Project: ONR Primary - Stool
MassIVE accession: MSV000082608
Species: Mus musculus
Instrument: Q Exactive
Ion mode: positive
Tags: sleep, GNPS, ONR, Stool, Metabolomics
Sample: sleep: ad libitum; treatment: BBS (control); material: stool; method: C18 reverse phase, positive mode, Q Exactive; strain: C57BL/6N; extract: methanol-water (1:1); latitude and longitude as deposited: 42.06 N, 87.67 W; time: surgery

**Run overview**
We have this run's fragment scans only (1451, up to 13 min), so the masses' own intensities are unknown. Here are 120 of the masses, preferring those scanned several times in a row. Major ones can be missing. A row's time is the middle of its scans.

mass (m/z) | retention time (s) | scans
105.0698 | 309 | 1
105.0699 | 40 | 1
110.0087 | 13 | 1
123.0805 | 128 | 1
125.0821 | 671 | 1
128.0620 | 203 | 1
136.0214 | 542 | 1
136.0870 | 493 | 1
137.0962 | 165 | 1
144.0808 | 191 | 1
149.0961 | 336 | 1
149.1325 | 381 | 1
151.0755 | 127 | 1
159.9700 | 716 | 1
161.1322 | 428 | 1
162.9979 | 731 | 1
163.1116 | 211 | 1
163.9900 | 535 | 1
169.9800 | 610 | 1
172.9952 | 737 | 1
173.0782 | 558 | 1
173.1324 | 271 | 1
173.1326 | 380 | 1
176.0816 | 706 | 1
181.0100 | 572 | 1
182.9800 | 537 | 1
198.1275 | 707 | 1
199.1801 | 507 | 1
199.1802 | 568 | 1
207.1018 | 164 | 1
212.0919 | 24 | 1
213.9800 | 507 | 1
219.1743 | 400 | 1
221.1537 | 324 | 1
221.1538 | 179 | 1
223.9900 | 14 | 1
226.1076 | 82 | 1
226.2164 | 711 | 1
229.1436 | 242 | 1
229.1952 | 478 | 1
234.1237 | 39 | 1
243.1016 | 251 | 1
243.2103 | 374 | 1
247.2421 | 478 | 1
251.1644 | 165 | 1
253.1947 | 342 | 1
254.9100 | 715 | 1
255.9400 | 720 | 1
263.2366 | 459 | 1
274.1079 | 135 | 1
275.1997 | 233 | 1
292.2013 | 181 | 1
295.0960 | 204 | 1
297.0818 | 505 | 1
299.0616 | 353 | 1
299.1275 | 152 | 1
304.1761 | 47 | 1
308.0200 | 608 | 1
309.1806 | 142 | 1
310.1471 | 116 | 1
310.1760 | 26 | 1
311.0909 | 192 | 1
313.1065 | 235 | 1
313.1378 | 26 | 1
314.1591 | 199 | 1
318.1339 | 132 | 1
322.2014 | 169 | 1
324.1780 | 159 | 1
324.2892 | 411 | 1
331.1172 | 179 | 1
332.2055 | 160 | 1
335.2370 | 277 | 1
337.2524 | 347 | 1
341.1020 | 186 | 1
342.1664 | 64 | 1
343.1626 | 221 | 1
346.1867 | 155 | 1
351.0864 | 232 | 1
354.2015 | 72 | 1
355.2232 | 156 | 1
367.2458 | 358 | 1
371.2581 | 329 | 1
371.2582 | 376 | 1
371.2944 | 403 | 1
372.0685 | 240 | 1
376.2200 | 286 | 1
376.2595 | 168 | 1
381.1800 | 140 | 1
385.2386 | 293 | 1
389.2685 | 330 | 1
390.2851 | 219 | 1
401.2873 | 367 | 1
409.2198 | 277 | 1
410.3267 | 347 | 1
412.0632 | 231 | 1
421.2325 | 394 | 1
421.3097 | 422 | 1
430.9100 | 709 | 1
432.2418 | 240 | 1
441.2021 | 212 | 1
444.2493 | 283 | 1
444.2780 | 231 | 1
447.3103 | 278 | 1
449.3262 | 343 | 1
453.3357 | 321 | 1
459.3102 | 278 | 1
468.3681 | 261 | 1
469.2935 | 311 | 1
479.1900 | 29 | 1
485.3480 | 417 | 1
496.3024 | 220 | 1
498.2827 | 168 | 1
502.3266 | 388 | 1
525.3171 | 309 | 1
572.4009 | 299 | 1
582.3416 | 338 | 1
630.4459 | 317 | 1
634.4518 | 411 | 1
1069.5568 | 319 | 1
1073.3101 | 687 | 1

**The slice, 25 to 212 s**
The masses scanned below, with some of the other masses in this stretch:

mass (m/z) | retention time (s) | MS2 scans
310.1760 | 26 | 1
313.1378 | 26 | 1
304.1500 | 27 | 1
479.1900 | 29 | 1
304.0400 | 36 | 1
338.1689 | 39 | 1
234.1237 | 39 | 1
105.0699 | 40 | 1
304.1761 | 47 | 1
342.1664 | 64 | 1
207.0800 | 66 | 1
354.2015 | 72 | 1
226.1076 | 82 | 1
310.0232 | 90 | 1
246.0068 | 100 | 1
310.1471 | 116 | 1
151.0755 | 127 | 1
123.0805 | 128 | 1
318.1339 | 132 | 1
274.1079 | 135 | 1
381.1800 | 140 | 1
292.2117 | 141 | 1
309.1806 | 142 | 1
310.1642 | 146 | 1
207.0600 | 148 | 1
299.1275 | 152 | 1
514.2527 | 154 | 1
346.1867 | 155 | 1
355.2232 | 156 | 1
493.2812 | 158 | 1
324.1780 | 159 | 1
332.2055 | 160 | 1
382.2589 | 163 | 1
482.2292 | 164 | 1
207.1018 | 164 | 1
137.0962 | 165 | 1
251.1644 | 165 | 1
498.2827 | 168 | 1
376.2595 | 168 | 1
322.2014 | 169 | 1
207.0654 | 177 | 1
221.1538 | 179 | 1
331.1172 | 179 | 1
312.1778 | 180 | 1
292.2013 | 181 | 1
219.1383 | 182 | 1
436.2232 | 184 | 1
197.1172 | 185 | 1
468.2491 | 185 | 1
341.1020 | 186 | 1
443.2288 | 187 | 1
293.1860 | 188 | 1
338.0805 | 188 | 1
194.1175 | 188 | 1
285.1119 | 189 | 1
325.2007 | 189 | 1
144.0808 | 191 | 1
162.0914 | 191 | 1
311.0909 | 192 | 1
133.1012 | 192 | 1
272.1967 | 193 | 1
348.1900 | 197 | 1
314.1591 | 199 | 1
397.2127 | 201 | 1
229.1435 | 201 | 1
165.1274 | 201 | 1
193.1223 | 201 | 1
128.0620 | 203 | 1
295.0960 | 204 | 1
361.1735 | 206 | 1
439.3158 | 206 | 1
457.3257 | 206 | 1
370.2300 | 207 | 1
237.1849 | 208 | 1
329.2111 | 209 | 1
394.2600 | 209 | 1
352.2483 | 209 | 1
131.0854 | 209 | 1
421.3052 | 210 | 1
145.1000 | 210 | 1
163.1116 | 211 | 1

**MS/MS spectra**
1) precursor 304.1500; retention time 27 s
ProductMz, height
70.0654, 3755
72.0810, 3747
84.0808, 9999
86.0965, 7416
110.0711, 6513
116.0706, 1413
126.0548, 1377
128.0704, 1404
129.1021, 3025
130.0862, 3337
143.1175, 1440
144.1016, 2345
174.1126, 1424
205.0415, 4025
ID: Likely formula C12H21N3O6 ([M+H]+, ion C12H22N3O6+).
Fragment ions:
  m/z 70.0654 C4H8N+
  m/z 72.0810 C4H10N+
  m/z 84.0808 C5H10N+
  m/z 86.0965 C5H12N+
  m/z 110.0711 C5H8N3+
  m/z 116.0706 C5H10NO2+
  m/z 126.0548 C6H8NO2+
  m/z 128.0704 C6H10NO2+
  m/z 129.1021 C6H13N2O+
  m/z 130.0862 C6H12NO2+
  m/z 143.1175 C7H15N2O+
  m/z 144.1016 C7H14NO2+
  m/z 174.1126 C8H16NO3+

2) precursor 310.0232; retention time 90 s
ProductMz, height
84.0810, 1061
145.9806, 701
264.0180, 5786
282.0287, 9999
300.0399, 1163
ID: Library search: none. Candidate ion formulas, none certain: C9H12NO9S+ 0.15. Precursor loses CO to 282.0287, CH2O2 to 264.0180. Low-mass fragments fit 84.0810 C5H10N+.

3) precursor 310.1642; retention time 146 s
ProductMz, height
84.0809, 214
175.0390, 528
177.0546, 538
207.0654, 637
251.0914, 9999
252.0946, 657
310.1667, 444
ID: Putatively Sinapine (C16H24NO5, [M]+): COc1cc(C=CC(=O)OCC[N+](C)(C)C)cc(OC)c1O.
Fragment ions:
  m/z 207.0654 C11H11O4+ (piece *C(=O)C=Cc1cc(OC)c(O)c(OC)c1)
  m/z 251.0914 C13H15O5+ (piece *CCOC(=O)C=Cc1cc(OC)c(O)c(OC)c1)
  m/z 310.1667 precursor

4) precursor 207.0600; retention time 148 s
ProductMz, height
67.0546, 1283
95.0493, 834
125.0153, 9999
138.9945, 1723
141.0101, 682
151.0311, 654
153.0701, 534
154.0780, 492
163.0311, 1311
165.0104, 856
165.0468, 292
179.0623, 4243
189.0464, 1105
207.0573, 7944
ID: Composition C12H12ClO+; not identified further. Class: Benzene and substituted derivatives.
Fragment ions:
  m/z 67.0546 C5H7+
  m/z 95.0493 C6H7O+
  m/z 125.0153 C7H6Cl+
  m/z 138.9945 C7H4ClO+
  m/z 141.0101 C7H6ClO+
  m/z 151.0311 C9H8Cl+
  m/z 153.0701 C12H9+
  m/z 163.0311 C10H8Cl+
  m/z 165.0104 C9H6ClO+
  m/z 179.0623 C11H12Cl+
  m/z 189.0464 C12H10Cl+
  m/z 207.0573 precursor

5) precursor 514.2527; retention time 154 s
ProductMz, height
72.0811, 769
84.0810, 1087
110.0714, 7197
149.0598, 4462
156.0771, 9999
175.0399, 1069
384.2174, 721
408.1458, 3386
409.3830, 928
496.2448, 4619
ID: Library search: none. Formula: undetermined. Low-mass fragments fit 156.0771 C6H10N3O2+, 110.0714 C5H8N3+, 84.0810 C5H10N+, 72.0811 C4H10N+.

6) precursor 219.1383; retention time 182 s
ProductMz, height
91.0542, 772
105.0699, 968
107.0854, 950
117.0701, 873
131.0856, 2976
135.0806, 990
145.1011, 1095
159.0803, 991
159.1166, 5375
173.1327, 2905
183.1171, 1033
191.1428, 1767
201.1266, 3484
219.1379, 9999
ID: Composition C14H19O2+; not identified further.
Fragment ions:
  m/z 91.0542 C7H7+
  m/z 105.0699 C8H9+
  m/z 107.0854 C8H11+
  m/z 117.0701 C9H9+
  m/z 131.0856 C10H11+
  m/z 135.0806 C9H11O+
  m/z 145.1011 C11H13+
  m/z 159.0803 C11H11O+
  m/z 159.1166 C12H15+
  m/z 173.1327 C13H17+
  m/z 183.1171 C14H15+
  m/z 191.1428 C13H19O+
  m/z 201.1266 C14H17O+
  m/z 219.1379 precursor

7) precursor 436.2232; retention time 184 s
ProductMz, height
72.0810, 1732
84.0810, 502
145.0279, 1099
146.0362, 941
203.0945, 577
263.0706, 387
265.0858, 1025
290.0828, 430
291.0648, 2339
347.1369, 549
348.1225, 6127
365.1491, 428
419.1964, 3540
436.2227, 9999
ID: Likely formula C25H29N3O4 ([M+H]+, ion C25H30N3O4+).
Ranked candidates for C25H29N3O4 [M+H]+:
  Cadabicine, O=C1C=Cc2ccc(O)c(c2)Oc2ccc(cc2)C=CC(=O)NCCCNCCCCN1, p=22%
  O=C1C=Cc2ccc(cc2)Oc2cc(ccc2O)C=CC(=O)NCCCNCCCCN1 (in silico), p=6%
  other, p=72%
Fragment ions:
  m/z 72.0810 C4H10N+
  m/z 84.0810 C5H10N+
  m/z 145.0279 C9H5O2+
  m/z 146.0362 C9H6O2+•
  m/z 263.0706 C17H11O3+
  m/z 265.0858 C17H13O3+
  m/z 291.0648 C18H11O4+
  m/z 348.1225 C21H18NO4+
  m/z 365.1491 C21H21N2O4+
  m/z 419.1964 C25H27N2O4+
  m/z 436.2227 precursor

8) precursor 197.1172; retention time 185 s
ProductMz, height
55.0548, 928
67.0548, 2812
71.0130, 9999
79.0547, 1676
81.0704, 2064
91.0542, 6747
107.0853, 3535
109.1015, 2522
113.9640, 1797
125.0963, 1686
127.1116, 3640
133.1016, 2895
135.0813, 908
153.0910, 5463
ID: Composition C11H17O3+; not identified further.
Fragment ions:
  m/z 55.0548 C4H7+
  m/z 67.0548 C5H7+
  m/z 71.0130 C3H3O2+
  m/z 79.0547 C6H7+
  m/z 81.0704 C6H9+
  m/z 91.0542 C7H7+
  m/z 107.0853 C8H11+
  m/z 109.1015 C8H13+
  m/z 125.0963 C8H13O+
  m/z 127.1116 C8H15O+
  m/z 133.1016 C10H13+
  m/z 135.0813 C9H11O+
  m/z 153.0910 C9H13O2+

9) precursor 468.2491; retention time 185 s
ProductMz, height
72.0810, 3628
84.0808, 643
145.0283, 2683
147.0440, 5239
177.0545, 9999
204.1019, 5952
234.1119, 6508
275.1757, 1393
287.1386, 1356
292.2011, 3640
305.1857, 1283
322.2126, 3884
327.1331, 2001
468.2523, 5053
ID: Level 3: related to the [M+H]+ ion of Coumaroyl,Caffeoyl-spermidine, O=C(C=Cc1ccc(O)c(O)c1)NCCCCNCCCNC(=O)C=Cc1ccc(O)cc1, with +CH2 (+14.0157 Da). Formula C26H33N3O5, [M+H]+. The scaffold is a hypothesis.
Fragment ions:
  m/z 147.0440 C9H7O2+
  m/z 177.0545 C10H9O3+
  m/z 204.1019 C12H14NO2+
  m/z 234.1119 C13H16NO3+
  m/z 275.1757 C16H23N2O2+
  m/z 292.2011 C16H26N3O2+
  m/z 322.2126 C17H28N3O3+
  m/z 468.2523 precursor

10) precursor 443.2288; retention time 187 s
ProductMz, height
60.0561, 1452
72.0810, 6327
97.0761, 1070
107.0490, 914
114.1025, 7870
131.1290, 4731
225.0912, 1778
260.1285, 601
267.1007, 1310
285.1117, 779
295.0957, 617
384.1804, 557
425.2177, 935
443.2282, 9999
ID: Likely formula C23H30N4O5 ([M+H]+, ion C23H31N4O5+).
Fragment ions:
  m/z 72.0810 C4H10N+
  m/z 97.0761 C5H9N2+
  m/z 107.0490 C7H7O+
  m/z 114.1025 C5H12N3+
  m/z 131.1290 C5H15N4+
  m/z 225.0912 C15H13O2+
  m/z 260.1285 C15H18NO3+
  m/z 285.1117 C17H17O4+
  m/z 295.0957 C18H15O4+
  m/z 384.1804 C22H26NO5+
  m/z 425.2177 C23H29N4O4+
  m/z 443.2282 precursor

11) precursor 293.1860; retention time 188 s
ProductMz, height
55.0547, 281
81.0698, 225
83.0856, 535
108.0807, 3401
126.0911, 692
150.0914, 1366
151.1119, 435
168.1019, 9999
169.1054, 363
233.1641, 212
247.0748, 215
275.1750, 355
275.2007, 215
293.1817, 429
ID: Composition C16H25N2O3+; not identified further.
Fragment ions:
  m/z 83.0856 C6H11+
  m/z 108.0807 C7H10N+
  m/z 126.0911 C7H12NO+
  m/z 150.0914 C9H12NO+
  m/z 151.1119 C10H15O+
  m/z 168.1019 C9H14NO2+

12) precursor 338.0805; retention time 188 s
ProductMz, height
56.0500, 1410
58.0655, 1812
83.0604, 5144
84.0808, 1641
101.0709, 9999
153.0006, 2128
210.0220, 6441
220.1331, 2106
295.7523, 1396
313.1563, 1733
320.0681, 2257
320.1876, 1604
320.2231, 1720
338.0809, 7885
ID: Likely formula C14H15N3O5S ([M+H]+, ion C14H16N3O5S+).
Fragment ions:
  m/z 56.0500 C3H6N+
  m/z 58.0655 C3H8N+
  m/z 83.0604 C4H7N2+
  m/z 84.0808 C5H10N+
  m/z 101.0709 C4H9N2O+
  m/z 153.0006 C7H5O2S+
  m/z 210.0220 C9H8NO3S+
  m/z 338.0809 precursor

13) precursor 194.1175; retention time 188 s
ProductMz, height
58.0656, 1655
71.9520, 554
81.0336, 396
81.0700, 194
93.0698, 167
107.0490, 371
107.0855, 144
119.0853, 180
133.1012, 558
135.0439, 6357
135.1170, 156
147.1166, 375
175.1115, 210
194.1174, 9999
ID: Composition C11H16NO2+; not identified further.
Fragment ions:
  m/z 58.0656 C3H8N+
  m/z 81.0336 C5H5O+
  m/z 107.0490 C7H7O+
  m/z 133.1012 C10H13+
  m/z 135.0439 C8H7O2+
  m/z 194.1174 precursor

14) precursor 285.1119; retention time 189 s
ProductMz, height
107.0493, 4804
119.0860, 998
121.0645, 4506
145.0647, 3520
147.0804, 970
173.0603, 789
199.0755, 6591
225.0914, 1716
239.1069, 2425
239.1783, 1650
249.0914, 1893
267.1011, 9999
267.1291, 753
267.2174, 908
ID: Composition C17H17O4+; not identified further.
Fragment ions:
  m/z 107.0493 C7H7O+
  m/z 119.0860 C9H11+
  m/z 121.0645 C8H9O+
  m/z 145.0647 C10H9O+
  m/z 147.0804 C10H11O+
  m/z 173.0603 C11H9O2+
  m/z 199.0755 C13H11O2+
  m/z 225.0914 C15H13O2+
  m/z 239.1069 C16H15O2+
  m/z 249.0914 C17H13O2+
  m/z 267.1011 C17H15O3+

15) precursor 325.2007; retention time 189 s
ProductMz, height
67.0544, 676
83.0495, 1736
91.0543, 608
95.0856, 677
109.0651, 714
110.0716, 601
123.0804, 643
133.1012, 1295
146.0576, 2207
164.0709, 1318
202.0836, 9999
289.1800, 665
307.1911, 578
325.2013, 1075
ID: Ion formula probably C18H29O5+. Another ion of the same compound would help confirm this.
Fragment ions:
  m/z 67.0544 C5H7+
  m/z 83.0495 C5H7O+
  m/z 91.0543 C7H7+
  m/z 95.0856 C7H11+
  m/z 109.0651 C7H9O+
  m/z 123.0804 C8H11O+
  m/z 133.1012 C10H13+
  m/z 289.1800 C18H25O3+
  m/z 307.1911 C18H27O4+
  m/z 325.2013 precursor

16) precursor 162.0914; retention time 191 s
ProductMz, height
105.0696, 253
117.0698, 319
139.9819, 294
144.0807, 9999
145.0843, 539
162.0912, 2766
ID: Composition C10H12NO+; not identified further.
Fragment ions:
  m/z 144.0807 C10H10N+
  m/z 162.0912 precursor

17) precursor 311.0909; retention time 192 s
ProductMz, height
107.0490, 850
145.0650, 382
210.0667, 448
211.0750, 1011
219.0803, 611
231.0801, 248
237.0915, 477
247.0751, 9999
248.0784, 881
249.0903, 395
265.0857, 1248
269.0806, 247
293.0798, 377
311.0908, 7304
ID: Likely formula C18H14O5 ([M+H]+, ion C18H15O5+).
Fragment ions:
  m/z 107.0490 C7H7O+
  m/z 211.0750 C14H11O2+
  m/z 219.0803 C16H11O+
  m/z 237.0915 C16H13O2+
  m/z 247.0751 C17H11O2+
  m/z 265.0857 C17H13O3+
  m/z 311.0908 precursor

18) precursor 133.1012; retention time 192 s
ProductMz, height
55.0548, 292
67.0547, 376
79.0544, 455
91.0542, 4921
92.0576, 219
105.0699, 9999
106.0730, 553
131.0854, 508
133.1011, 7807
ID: Composition C10H13+; not identified further.
Fragment ions:
  m/z 79.0544 C6H7+
  m/z 91.0542 C7H7+
  m/z 105.0699 C8H9+
  m/z 133.1011 precursor

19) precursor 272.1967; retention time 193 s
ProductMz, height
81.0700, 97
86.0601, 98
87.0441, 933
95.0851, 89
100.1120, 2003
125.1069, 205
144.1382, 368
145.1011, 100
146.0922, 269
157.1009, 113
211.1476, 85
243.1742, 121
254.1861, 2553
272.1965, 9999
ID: Ion formula probably C13H26N3O3+.
Fragment ions:
  m/z 87.0441 C4H7O2+
  m/z 100.1120 C6H14N+
  m/z 125.1069 C7H13N2+
  m/z 144.1382 C8H18NO+
  m/z 146.0922 C5H12N3O2+
  m/z 157.1009 C12H13+
  m/z 254.1861 C13H24N3O2+
  m/z 272.1965 precursor

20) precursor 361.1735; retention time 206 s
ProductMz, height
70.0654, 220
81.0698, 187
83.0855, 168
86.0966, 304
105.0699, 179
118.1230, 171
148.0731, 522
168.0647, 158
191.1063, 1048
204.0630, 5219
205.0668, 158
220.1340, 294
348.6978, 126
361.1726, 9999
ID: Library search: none. Candidate ion formulas, none certain: C17H26N2NaO5+ 0.18. Low-mass fragments fit 86.0966 C5H12N+.

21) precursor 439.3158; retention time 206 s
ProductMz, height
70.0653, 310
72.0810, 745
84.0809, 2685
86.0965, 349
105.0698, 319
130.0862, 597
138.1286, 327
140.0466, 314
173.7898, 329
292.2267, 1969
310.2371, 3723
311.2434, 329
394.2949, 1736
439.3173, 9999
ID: Ion formula probably C24H43N2O5+. This scan alone may not settle the call.
Fragment ions:
  m/z 70.0653 C4H8N+
  m/z 72.0810 C4H10N+
  m/z 84.0809 C5H10N+
  m/z 86.0965 C5H12N+
  m/z 105.0698 C8H9+
  m/z 130.0862 C6H12NO2+
  m/z 138.1286 C9H16N+
  m/z 292.2267 C18H30NO2+
  m/z 310.2371 C18H32NO3+
  m/z 394.2949 C23H40NO4+
  m/z 439.3173 precursor

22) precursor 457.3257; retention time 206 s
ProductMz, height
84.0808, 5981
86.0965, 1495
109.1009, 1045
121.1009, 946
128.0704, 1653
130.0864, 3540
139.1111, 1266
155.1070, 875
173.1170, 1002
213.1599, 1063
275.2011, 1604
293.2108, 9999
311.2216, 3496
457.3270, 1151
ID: Ion formula probably C24H45N2O6+. This scan alone may not settle the call.
Fragment ions:
  m/z 84.0808 C5H10N+
  m/z 86.0965 C5H12N+
  m/z 109.1009 C8H13+
  m/z 121.1009 C9H13+
  m/z 128.0704 C6H10NO2+
  m/z 130.0864 C6H12NO2+
  m/z 139.1111 C9H15O+
  m/z 155.1070 C9H15O2+
  m/z 173.1170 C9H17O3+
  m/z 213.1599 C11H21N2O2+
  m/z 293.2108 C18H29O3+
  m/z 311.2216 C18H31O4+
  m/z 457.3270 precursor

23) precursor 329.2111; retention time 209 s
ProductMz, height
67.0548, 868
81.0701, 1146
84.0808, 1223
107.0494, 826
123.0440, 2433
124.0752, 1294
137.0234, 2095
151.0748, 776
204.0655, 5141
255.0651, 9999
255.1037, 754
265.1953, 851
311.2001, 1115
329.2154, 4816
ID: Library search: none. Formula: undetermined. Precursor loses H2O to 311.2001. Low-mass fragments fit 123.0440 C7H7O2+, 107.0494 C7H7O+, 84.0808 C5H10N+, 81.0701 C6H9+, 67.0548 C5H7+.

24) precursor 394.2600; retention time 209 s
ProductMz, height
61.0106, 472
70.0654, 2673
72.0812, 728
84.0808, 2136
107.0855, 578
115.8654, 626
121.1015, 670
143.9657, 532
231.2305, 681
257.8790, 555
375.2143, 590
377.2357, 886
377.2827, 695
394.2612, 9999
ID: Ion formula probably C22H36NO5+. This scan alone may not settle the call.
Fragment ions:
  m/z 70.0654 C4H8N+
  m/z 72.0812 C4H10N+
  m/z 84.0808 C5H10N+
  m/z 107.0855 C8H11+
  m/z 121.1015 C9H13+
  m/z 394.2612 precursor

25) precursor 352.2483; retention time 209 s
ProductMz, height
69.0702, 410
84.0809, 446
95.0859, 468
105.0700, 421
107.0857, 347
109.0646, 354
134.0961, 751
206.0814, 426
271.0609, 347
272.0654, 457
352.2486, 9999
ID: Ion formula probably C20H34NO4+.
Fragment ions:
  m/z 69.0702 C5H9+
  m/z 84.0809 C5H10N+
  m/z 95.0859 C7H11+
  m/z 105.0700 C8H9+
  m/z 107.0857 C8H11+
  m/z 109.0646 C7H9O+
  m/z 134.0961 C9H12N+
  m/z 352.2486 precursor

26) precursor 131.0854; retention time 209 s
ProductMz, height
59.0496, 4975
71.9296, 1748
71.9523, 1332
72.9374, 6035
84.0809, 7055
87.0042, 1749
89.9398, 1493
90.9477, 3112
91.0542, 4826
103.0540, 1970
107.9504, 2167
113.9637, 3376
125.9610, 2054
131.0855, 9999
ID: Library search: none. Formula: undetermined. Precursor loses C2H4 to 103.0540. Low-mass fragments fit 103.0540 C8H7+, 91.0542 C7H7+.

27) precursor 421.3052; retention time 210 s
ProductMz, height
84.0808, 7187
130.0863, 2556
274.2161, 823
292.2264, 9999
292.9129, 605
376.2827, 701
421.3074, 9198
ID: Ion formula probably C24H41N2O4+.
Fragment ions:
  m/z 84.0808 C5H10N+
  m/z 130.0863 C6H12NO2+
  m/z 274.2161 C18H28NO+
  m/z 292.2264 C18H30NO2+
  m/z 421.3074 precursor

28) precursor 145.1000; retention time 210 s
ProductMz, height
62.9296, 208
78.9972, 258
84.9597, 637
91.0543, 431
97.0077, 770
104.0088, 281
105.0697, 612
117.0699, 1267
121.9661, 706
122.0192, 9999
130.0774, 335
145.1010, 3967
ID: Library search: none. Formula: undetermined. Precursor loses C2H4 to 117.0699. Low-mass fragments fit 117.0699 C9H9+, 105.0697 C8H9+.

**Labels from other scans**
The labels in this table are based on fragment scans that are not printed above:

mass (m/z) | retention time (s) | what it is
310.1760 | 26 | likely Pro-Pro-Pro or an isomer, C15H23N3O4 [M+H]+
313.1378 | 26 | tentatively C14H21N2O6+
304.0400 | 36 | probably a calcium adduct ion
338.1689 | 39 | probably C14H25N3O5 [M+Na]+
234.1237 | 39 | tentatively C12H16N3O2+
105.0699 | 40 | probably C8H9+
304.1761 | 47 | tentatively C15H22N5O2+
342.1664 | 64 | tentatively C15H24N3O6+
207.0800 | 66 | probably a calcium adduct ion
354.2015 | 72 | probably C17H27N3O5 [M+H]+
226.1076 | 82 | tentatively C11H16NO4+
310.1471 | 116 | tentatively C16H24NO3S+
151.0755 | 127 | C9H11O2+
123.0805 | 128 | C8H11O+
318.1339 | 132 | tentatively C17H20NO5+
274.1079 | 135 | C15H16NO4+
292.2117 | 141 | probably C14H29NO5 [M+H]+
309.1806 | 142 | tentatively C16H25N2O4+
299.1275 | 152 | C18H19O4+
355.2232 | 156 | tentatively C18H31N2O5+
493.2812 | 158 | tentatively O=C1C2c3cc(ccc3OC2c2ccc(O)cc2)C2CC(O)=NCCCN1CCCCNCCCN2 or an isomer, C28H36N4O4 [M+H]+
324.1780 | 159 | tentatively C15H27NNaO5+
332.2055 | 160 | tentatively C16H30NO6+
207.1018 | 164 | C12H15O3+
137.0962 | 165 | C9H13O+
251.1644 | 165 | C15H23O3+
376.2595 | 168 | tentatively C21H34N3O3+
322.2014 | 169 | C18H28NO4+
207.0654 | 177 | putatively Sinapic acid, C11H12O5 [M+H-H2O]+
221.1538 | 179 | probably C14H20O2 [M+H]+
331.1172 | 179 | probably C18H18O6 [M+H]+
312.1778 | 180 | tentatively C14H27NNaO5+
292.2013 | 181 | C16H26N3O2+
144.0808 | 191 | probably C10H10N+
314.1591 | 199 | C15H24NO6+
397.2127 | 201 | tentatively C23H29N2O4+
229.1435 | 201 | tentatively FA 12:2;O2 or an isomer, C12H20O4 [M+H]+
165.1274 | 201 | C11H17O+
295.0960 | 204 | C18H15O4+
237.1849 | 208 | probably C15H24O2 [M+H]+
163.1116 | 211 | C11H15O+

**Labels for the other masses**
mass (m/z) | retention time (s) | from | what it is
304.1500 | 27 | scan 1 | probably C12H21N3O6 [M+H]+
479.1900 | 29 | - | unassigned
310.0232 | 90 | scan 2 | unassigned
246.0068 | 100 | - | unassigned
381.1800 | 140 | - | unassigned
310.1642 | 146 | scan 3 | putatively Sinapine, C16H24NO5 [M]+
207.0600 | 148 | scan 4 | C12H12ClO+
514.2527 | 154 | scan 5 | unassigned
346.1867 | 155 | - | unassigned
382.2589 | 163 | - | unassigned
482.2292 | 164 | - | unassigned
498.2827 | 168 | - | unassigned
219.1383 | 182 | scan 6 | C14H19O2+
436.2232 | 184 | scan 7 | probably C25H29N3O4 [M+H]+
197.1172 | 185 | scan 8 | C11H17O3+
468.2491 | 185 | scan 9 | probably C26H33N3O5 [M+H]+
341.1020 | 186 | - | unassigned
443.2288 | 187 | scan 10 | probably C23H30N4O5 [M+H]+
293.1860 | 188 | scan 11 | C16H25N2O3+
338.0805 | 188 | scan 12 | probably C14H15N3O5S [M+H]+
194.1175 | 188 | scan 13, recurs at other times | C11H16NO2+ (perhaps background, or a peak's tail)
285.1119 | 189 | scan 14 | C17H17O4+
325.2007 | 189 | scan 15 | tentatively C18H29O5+
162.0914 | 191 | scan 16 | C10H12NO+
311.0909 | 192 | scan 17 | probably C18H14O5 [M+H]+
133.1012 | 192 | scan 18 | C10H13+
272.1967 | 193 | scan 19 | tentatively C13H26N3O3+
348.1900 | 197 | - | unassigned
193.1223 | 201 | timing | probably [M+H-2H2O]+ of the molecule that gives 229.1435 (tentatively FA 12:2;O2 or an isomer)
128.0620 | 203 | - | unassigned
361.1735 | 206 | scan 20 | unassigned
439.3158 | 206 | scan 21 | tentatively C24H43N2O5+
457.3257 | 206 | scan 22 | tentatively C24H45N2O6+
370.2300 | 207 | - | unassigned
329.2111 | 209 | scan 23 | unassigned
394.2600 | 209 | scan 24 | tentatively C22H36NO5+
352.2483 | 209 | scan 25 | tentatively C20H34NO4+
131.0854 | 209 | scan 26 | unassigned
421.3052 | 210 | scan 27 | tentatively C24H41N2O4+
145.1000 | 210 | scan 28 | unassigned

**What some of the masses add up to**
- At 201 s, 2 masses probably come from one molecule, tentatively FA 12:2;O2 or an isomer (C12H20O4): 229.1435 [M+H]+ and 193.1223 [M+H-2H2O]+.